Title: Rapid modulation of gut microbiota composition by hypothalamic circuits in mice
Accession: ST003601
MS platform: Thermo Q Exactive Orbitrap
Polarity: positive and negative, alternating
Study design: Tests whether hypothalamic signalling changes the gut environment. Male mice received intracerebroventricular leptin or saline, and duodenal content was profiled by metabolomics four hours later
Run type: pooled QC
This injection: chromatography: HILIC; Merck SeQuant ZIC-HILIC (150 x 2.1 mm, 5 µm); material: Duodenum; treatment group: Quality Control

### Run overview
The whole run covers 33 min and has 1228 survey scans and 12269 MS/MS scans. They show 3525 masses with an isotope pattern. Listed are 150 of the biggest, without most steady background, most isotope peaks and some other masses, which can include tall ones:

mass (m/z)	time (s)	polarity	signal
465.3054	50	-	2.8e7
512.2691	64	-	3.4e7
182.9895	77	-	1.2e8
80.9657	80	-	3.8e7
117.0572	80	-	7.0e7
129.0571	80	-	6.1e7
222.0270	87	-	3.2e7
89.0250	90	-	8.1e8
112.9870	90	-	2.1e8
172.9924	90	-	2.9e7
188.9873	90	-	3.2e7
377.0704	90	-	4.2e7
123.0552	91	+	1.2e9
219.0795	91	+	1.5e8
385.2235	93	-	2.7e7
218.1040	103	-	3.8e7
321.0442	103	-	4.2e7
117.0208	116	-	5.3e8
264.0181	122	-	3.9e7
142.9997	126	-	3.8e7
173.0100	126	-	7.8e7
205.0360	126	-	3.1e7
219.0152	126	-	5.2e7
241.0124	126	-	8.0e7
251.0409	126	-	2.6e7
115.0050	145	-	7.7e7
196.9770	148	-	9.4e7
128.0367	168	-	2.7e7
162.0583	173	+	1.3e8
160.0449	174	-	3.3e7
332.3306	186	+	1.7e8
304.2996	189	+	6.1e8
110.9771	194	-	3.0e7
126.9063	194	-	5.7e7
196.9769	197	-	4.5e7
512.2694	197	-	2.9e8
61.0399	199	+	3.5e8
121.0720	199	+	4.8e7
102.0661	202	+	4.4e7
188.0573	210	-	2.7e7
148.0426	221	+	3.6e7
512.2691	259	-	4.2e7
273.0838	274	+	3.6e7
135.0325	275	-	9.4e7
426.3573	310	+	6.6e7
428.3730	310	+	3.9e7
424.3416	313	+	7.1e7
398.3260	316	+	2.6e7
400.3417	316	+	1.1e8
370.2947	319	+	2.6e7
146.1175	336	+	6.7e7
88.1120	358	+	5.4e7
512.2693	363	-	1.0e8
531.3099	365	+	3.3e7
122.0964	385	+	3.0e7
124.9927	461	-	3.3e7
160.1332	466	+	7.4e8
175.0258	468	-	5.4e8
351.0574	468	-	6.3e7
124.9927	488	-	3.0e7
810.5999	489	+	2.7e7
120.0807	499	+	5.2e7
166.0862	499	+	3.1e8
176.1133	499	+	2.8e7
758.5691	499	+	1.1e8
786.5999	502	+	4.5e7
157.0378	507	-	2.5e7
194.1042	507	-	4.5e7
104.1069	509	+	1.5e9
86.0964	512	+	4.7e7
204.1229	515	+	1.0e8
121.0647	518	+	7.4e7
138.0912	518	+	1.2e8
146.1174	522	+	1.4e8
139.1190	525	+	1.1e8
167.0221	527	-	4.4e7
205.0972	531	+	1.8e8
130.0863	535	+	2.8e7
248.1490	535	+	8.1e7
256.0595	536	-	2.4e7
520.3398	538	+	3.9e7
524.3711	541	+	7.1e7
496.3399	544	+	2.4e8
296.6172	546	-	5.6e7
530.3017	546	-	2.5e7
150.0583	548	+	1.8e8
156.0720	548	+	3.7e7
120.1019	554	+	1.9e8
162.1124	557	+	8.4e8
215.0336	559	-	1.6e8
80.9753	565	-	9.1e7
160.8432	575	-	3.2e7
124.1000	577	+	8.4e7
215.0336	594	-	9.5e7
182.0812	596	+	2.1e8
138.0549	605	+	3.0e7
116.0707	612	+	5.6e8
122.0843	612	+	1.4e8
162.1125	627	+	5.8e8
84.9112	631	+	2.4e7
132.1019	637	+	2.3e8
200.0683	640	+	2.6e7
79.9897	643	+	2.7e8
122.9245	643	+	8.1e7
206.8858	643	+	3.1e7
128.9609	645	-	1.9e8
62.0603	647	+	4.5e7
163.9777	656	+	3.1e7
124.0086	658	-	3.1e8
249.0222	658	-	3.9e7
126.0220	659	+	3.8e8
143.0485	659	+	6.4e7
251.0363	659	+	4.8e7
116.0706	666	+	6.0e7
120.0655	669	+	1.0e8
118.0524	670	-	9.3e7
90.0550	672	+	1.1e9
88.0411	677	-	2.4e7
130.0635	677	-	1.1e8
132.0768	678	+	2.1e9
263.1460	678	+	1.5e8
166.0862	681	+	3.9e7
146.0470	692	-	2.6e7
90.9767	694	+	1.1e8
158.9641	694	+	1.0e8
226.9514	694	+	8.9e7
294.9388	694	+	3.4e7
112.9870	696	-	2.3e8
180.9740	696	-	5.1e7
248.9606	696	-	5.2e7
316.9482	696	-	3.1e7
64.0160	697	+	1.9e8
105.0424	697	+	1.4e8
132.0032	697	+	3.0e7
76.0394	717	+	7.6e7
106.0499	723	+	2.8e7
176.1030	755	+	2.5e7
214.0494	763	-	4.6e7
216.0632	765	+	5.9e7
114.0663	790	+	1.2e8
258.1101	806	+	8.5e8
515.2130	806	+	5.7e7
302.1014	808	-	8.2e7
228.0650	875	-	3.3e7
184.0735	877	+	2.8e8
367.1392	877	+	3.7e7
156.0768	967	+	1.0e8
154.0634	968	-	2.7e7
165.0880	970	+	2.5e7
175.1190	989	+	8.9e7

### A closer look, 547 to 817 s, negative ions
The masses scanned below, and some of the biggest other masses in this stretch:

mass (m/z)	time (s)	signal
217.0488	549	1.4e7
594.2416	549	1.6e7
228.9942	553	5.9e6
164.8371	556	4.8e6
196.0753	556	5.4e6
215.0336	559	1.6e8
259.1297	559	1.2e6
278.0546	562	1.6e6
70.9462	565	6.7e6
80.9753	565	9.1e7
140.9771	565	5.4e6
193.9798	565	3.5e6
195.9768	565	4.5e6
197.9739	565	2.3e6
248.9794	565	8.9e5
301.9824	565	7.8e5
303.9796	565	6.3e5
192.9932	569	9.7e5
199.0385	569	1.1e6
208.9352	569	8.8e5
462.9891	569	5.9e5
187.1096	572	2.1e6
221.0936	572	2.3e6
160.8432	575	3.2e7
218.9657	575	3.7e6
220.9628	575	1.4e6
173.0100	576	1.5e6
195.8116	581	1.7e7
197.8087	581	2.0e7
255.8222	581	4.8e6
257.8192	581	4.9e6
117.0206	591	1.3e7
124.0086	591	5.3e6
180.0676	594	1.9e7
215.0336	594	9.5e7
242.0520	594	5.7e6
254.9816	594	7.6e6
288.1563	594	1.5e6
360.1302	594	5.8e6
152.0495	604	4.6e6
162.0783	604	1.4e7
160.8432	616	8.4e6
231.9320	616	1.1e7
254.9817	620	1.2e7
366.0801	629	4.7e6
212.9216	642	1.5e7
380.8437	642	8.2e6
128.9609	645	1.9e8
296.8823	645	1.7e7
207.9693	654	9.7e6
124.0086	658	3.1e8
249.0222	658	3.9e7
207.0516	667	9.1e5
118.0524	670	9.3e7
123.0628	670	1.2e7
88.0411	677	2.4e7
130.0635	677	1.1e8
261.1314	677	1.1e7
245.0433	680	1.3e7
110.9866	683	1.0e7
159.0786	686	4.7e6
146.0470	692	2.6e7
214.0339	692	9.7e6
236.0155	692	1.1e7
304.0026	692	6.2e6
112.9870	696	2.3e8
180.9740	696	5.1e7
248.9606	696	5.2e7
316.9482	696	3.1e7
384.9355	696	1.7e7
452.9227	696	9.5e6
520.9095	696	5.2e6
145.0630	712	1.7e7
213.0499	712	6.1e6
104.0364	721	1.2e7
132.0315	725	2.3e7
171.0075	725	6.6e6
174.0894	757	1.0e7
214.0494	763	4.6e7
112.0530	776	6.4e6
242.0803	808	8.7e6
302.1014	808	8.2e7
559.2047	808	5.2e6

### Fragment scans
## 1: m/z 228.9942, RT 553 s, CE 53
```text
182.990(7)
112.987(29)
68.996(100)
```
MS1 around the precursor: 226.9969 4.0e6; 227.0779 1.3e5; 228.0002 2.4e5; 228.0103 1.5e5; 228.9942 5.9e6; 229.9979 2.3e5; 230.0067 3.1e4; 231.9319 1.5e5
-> Best ion formula, uncertain: C4H3F6O4-. (p = 0.84).
Peaks: 68.996 CF3-

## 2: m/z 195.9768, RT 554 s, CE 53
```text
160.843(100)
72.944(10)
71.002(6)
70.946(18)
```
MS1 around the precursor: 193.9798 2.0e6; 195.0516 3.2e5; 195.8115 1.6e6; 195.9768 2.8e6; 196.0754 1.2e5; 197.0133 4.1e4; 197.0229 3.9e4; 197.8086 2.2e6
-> Reads as inorganic or metal-containing ion. A better scan would help confirm this. (p = 0.65)

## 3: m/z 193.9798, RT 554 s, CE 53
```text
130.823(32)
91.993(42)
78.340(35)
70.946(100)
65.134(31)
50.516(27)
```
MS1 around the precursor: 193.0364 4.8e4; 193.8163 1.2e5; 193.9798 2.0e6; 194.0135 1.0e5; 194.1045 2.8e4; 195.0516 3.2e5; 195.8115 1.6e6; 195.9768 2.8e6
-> Reads as inorganic or metal-containing ion. A better scan would help confirm this. (p = 0.78)

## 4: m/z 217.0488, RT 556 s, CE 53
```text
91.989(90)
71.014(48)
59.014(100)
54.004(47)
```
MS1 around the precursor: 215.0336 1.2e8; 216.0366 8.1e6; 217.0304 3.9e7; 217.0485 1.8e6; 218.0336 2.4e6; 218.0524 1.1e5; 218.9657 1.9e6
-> Tentatively Mannitol, OCC(O)C(O)C(O)C(O)CO or a related isomer (C6H14O6, [M+Cl]-). (p = 0.62) The spectrum may be mixed.
Peaks: 71.014 C3H3O2-; 59.014 C2H3O2-

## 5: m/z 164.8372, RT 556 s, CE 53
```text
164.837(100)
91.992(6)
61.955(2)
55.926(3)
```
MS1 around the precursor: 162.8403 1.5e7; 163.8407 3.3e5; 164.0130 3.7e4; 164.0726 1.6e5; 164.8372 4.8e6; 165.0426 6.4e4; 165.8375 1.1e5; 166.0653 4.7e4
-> Reads as inorganic or metal-containing ion. A better scan would help confirm this. (p = 0.78)

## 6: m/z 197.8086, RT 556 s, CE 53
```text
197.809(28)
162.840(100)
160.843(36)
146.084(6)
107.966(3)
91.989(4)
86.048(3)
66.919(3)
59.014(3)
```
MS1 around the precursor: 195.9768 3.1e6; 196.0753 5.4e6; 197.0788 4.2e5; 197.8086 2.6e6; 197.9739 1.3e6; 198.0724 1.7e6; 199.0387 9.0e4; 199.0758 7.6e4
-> Reads as inorganic or metal-containing ion. A better scan would help confirm this. (p = 0.63) The spectrum may be mixed.

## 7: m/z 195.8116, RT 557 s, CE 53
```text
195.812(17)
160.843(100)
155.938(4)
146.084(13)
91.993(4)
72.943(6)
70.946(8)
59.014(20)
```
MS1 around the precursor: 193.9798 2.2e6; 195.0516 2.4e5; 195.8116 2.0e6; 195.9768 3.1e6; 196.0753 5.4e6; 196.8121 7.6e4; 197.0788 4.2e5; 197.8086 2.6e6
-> Reads as inorganic or metal-containing ion. (p = 0.80) The spectrum may be mixed.

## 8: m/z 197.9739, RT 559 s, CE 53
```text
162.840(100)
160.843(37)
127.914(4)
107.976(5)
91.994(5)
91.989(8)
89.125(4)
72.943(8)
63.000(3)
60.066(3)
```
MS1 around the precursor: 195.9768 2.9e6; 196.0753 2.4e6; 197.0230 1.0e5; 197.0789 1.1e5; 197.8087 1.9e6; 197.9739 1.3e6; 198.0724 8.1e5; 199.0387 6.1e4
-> Reads as inorganic or metal-containing ion. (p = 0.80) The spectrum may be mixed.

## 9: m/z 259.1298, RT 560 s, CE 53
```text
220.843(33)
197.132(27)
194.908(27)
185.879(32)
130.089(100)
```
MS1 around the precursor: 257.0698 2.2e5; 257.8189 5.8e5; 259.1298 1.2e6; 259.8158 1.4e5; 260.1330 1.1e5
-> The ion is C11H19N2O5-. A better scan would help confirm this. Much of the strong signal is not assigned to this ion.

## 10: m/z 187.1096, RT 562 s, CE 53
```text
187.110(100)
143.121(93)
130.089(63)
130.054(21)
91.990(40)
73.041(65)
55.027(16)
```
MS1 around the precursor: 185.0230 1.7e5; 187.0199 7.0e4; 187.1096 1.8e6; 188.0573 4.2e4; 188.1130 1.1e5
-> C8H15N2O3-; most likely C8H16N2O3 as [M-H]-. No structure assigned.

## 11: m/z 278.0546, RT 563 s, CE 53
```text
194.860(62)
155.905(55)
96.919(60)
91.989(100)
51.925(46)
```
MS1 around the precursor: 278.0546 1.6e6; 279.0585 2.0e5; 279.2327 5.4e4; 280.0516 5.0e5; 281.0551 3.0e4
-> Best ion formula, uncertain: C8H13N3O6P-. Much of the strong signal is not assigned to this ion.

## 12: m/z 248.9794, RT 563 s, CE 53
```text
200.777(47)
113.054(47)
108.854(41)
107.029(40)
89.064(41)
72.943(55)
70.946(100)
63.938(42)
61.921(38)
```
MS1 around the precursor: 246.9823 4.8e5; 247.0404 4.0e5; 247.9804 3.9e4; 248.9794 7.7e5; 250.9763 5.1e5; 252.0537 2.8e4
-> Reads as inorganic or metal-containing ion. (p = 0.65)

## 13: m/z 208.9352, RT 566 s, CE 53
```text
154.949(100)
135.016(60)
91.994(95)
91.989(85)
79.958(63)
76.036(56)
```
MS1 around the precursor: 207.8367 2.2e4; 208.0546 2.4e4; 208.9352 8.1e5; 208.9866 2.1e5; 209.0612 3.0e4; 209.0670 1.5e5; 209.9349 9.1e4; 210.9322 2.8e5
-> Reads as inorganic or metal-containing ion. A better scan would help confirm this. (p = 0.78)

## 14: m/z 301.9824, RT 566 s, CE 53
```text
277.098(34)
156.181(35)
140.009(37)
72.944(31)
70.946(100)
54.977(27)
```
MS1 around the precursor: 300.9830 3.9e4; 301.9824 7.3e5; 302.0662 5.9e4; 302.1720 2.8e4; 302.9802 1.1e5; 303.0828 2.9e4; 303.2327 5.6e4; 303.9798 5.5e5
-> Reads as inorganic or metal-containing ion. A better scan would help confirm this. (p = 0.78)

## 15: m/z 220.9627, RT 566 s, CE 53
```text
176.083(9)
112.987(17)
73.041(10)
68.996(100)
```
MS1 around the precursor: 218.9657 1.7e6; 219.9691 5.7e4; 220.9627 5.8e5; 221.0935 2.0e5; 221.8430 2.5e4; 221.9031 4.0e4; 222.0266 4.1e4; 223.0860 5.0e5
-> Likely 1,1,1,3,3,3-hexafluoropropane-2,2-diol, OC(O)(C(F)(F)F)C(F)(F)F (C3H2F6O2, [M+Cl]-). What was isolated is the M+2 isotope of that ion. (p = 0.70)

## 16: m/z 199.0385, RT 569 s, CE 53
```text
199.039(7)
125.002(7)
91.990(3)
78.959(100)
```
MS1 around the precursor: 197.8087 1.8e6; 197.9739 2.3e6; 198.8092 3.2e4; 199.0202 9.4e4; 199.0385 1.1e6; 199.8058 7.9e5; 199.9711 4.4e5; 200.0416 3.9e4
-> Reads as inorganic or metal-containing ion. A better scan would help confirm this. (p = 0.78)

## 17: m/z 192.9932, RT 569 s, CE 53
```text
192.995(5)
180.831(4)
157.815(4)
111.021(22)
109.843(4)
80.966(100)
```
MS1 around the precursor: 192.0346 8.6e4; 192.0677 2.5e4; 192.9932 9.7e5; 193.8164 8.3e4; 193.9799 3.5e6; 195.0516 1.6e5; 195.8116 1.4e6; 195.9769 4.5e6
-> Reads as inorganic or metal-containing ion. (p = 0.65)

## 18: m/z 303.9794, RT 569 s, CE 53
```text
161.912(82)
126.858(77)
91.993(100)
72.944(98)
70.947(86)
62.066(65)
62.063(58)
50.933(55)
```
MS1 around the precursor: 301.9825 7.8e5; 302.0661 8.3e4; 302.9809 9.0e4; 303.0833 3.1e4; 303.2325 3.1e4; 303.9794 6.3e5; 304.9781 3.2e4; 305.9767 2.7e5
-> Reads as inorganic or metal-containing ion. (p = 0.65)

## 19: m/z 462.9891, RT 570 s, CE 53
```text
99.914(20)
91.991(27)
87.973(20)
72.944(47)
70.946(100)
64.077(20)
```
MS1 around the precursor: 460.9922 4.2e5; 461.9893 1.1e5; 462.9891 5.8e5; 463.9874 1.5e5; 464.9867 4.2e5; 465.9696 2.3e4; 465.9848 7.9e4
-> Reads as inorganic or metal-containing ion. (p = 0.80)

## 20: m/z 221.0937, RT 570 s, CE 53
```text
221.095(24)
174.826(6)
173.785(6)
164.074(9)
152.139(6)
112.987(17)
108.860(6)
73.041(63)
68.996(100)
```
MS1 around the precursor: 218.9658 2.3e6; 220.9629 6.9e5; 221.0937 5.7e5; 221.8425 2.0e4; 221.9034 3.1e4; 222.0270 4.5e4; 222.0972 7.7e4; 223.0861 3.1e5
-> Best ion formula, uncertain: C11H13N2O3-. Much of the strong signal is not assigned to this ion. The spectrum may be mixed.

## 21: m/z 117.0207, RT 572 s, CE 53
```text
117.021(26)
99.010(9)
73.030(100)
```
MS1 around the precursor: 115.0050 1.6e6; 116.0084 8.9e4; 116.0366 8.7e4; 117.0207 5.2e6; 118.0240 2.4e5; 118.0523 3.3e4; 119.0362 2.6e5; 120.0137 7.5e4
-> Best ion formula, uncertain: C5HN4-. This ion alone may not settle the call.

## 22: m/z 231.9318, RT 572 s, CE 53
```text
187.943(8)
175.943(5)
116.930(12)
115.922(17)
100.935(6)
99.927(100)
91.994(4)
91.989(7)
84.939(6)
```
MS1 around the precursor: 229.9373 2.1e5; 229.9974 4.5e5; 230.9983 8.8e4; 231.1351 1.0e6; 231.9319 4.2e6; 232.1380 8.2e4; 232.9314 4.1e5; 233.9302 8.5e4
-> Reads as inorganic or metal-containing ion. (p = 0.80)

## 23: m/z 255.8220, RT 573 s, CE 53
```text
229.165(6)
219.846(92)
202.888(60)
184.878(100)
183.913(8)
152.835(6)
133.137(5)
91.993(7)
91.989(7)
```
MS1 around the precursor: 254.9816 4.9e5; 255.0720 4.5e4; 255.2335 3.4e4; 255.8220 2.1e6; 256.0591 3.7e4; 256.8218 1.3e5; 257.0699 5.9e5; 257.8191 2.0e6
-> Reads as inorganic or metal-containing ion. (p = 0.80)

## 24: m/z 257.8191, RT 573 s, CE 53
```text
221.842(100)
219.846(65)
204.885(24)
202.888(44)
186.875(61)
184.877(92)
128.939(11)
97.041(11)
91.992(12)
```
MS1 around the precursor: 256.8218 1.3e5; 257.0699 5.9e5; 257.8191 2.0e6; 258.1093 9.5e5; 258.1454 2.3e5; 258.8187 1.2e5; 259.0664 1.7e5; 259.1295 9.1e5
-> Reads as inorganic or metal-containing ion. (p = 0.80)

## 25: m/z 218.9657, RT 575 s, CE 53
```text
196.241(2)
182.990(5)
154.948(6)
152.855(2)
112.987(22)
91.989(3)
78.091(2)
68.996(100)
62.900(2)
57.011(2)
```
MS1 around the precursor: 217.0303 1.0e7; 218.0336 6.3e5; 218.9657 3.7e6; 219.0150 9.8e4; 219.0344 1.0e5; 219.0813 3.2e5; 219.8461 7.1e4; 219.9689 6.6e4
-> C3H2ClF6O2-; most likely C3H2F6O2 as [M+Cl]-. No structure assigned. (p = 0.84).
Chance of each structure for C3H2F6O2 [M+Cl]-: 1,1,1,3,3,3-hexafluoropropane-2,2-diol, OC(O)(C(F)(F)F)C(F)(F)F: 57%; not listed: 43%
Peaks: 182.990 C3HF6O2- (loss of HCl); 68.996 CF3-

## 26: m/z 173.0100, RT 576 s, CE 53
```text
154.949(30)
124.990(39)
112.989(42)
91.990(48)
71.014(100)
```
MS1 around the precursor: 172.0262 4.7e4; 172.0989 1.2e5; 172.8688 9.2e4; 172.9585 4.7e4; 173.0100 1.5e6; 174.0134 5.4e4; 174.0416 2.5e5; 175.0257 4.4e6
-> Best ion formula, uncertain: C6H5O6-. (p = 0.87).
Peaks: 71.014 C3H3O2-

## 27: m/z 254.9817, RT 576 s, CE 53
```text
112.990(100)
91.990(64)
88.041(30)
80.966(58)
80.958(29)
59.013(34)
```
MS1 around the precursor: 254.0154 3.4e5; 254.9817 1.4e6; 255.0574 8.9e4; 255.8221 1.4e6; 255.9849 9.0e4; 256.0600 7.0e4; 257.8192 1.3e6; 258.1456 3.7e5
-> Best ion formula, uncertain: C6H7O9S-. A better scan would help confirm this. Much of the strong signal is not assigned to this ion.

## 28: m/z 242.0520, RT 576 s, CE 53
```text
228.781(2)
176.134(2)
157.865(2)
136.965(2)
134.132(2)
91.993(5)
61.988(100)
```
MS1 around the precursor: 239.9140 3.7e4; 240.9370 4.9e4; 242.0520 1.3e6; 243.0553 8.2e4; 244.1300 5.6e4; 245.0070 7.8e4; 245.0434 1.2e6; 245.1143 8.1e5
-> Mass differences fit C6H12O6 to 61.988. Formula candidates: C6H12NO9- 0.53.

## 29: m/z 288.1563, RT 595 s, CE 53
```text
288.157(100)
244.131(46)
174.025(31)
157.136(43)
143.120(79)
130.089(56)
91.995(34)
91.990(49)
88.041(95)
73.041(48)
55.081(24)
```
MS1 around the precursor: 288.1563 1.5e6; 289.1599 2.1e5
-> C12H22N3O5-; most likely C12H23N3O5 as [M-H]-. No structure assigned. (p = 0.94).
Peaks: 288.157 precursor; 244.131 C10H18N3O4- (loss of C2H4O); 157.136 C8H17N2O-; 88.041 C3H6NO2-; 73.041 C2H5N2O-

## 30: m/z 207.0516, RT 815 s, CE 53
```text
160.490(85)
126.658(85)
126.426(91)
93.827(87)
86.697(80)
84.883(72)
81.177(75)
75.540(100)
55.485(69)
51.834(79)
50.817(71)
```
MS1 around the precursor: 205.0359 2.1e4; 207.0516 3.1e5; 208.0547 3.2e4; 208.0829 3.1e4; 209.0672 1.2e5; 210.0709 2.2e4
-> Best ion formula, uncertain: C7H11O7-. A better scan would help confirm this. Much of the strong signal is not assigned to this ion.

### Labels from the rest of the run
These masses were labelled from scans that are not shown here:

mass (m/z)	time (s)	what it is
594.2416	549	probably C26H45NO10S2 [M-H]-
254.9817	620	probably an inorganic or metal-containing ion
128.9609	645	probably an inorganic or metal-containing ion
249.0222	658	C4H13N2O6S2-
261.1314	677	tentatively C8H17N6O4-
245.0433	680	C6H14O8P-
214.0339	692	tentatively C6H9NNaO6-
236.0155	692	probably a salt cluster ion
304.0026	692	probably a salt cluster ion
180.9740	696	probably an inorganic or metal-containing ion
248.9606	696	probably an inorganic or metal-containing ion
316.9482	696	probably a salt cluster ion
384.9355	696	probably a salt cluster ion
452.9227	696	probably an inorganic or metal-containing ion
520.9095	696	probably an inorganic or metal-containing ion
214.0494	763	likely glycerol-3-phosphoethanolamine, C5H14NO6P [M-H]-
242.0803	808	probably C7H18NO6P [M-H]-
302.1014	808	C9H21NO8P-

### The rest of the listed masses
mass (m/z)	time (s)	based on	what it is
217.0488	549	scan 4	tentatively Mannitol or an isomer, C6H14O6 [M+Cl]- (the spectrum may be mixed)
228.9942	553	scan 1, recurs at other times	tentatively C4H3F6O4- (perhaps background, or a peak's tail)
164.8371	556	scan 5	probably an inorganic or metal-containing ion
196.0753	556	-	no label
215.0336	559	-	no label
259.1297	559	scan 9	probably C11H19N2O5- (the spectrum may be mixed)
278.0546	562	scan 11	tentatively C8H13N3O6P- (the spectrum may be mixed)
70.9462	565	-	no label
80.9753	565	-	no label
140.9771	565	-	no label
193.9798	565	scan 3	probably an inorganic or metal-containing ion
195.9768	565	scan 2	probably an inorganic or metal-containing ion
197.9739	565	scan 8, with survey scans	probably an isotope peak of 195.9768
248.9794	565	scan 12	probably an inorganic or metal-containing ion
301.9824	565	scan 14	probably an inorganic or metal-containing ion
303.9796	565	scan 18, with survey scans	probably an isotope peak of 301.9824
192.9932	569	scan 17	probably an inorganic or metal-containing ion
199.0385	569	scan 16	probably an inorganic or metal-containing ion
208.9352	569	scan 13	probably an inorganic or metal-containing ion
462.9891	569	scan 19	probably an inorganic or metal-containing ion
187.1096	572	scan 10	probably C8H16N2O3 [M-H]-
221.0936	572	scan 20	tentatively C11H13N2O3- (the spectrum may be mixed)
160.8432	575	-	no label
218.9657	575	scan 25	probably C3H2F6O2 [M+Cl]-
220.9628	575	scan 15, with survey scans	probably an isotope peak of 218.9657
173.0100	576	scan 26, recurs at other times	tentatively C6H5O6- (perhaps background, or a peak's tail)
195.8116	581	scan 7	probably an inorganic or metal-containing ion
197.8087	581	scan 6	probably an inorganic or metal-containing ion
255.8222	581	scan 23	probably an inorganic or metal-containing ion
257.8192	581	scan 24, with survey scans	probably an isotope peak of 255.8222
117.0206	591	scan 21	tentatively C5HN4-
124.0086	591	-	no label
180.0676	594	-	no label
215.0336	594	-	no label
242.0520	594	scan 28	no label
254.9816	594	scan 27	tentatively C6H7O9S- (the spectrum may be mixed)
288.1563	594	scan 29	probably C12H23N3O5 [M-H]-
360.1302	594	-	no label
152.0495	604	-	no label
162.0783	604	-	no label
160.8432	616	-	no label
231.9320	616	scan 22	probably an inorganic or metal-containing ion
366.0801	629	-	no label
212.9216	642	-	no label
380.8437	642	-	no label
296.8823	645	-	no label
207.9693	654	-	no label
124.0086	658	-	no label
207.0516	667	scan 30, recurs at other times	tentatively C7H11O7- (the spectrum may be mixed) (perhaps background, or a peak's tail)
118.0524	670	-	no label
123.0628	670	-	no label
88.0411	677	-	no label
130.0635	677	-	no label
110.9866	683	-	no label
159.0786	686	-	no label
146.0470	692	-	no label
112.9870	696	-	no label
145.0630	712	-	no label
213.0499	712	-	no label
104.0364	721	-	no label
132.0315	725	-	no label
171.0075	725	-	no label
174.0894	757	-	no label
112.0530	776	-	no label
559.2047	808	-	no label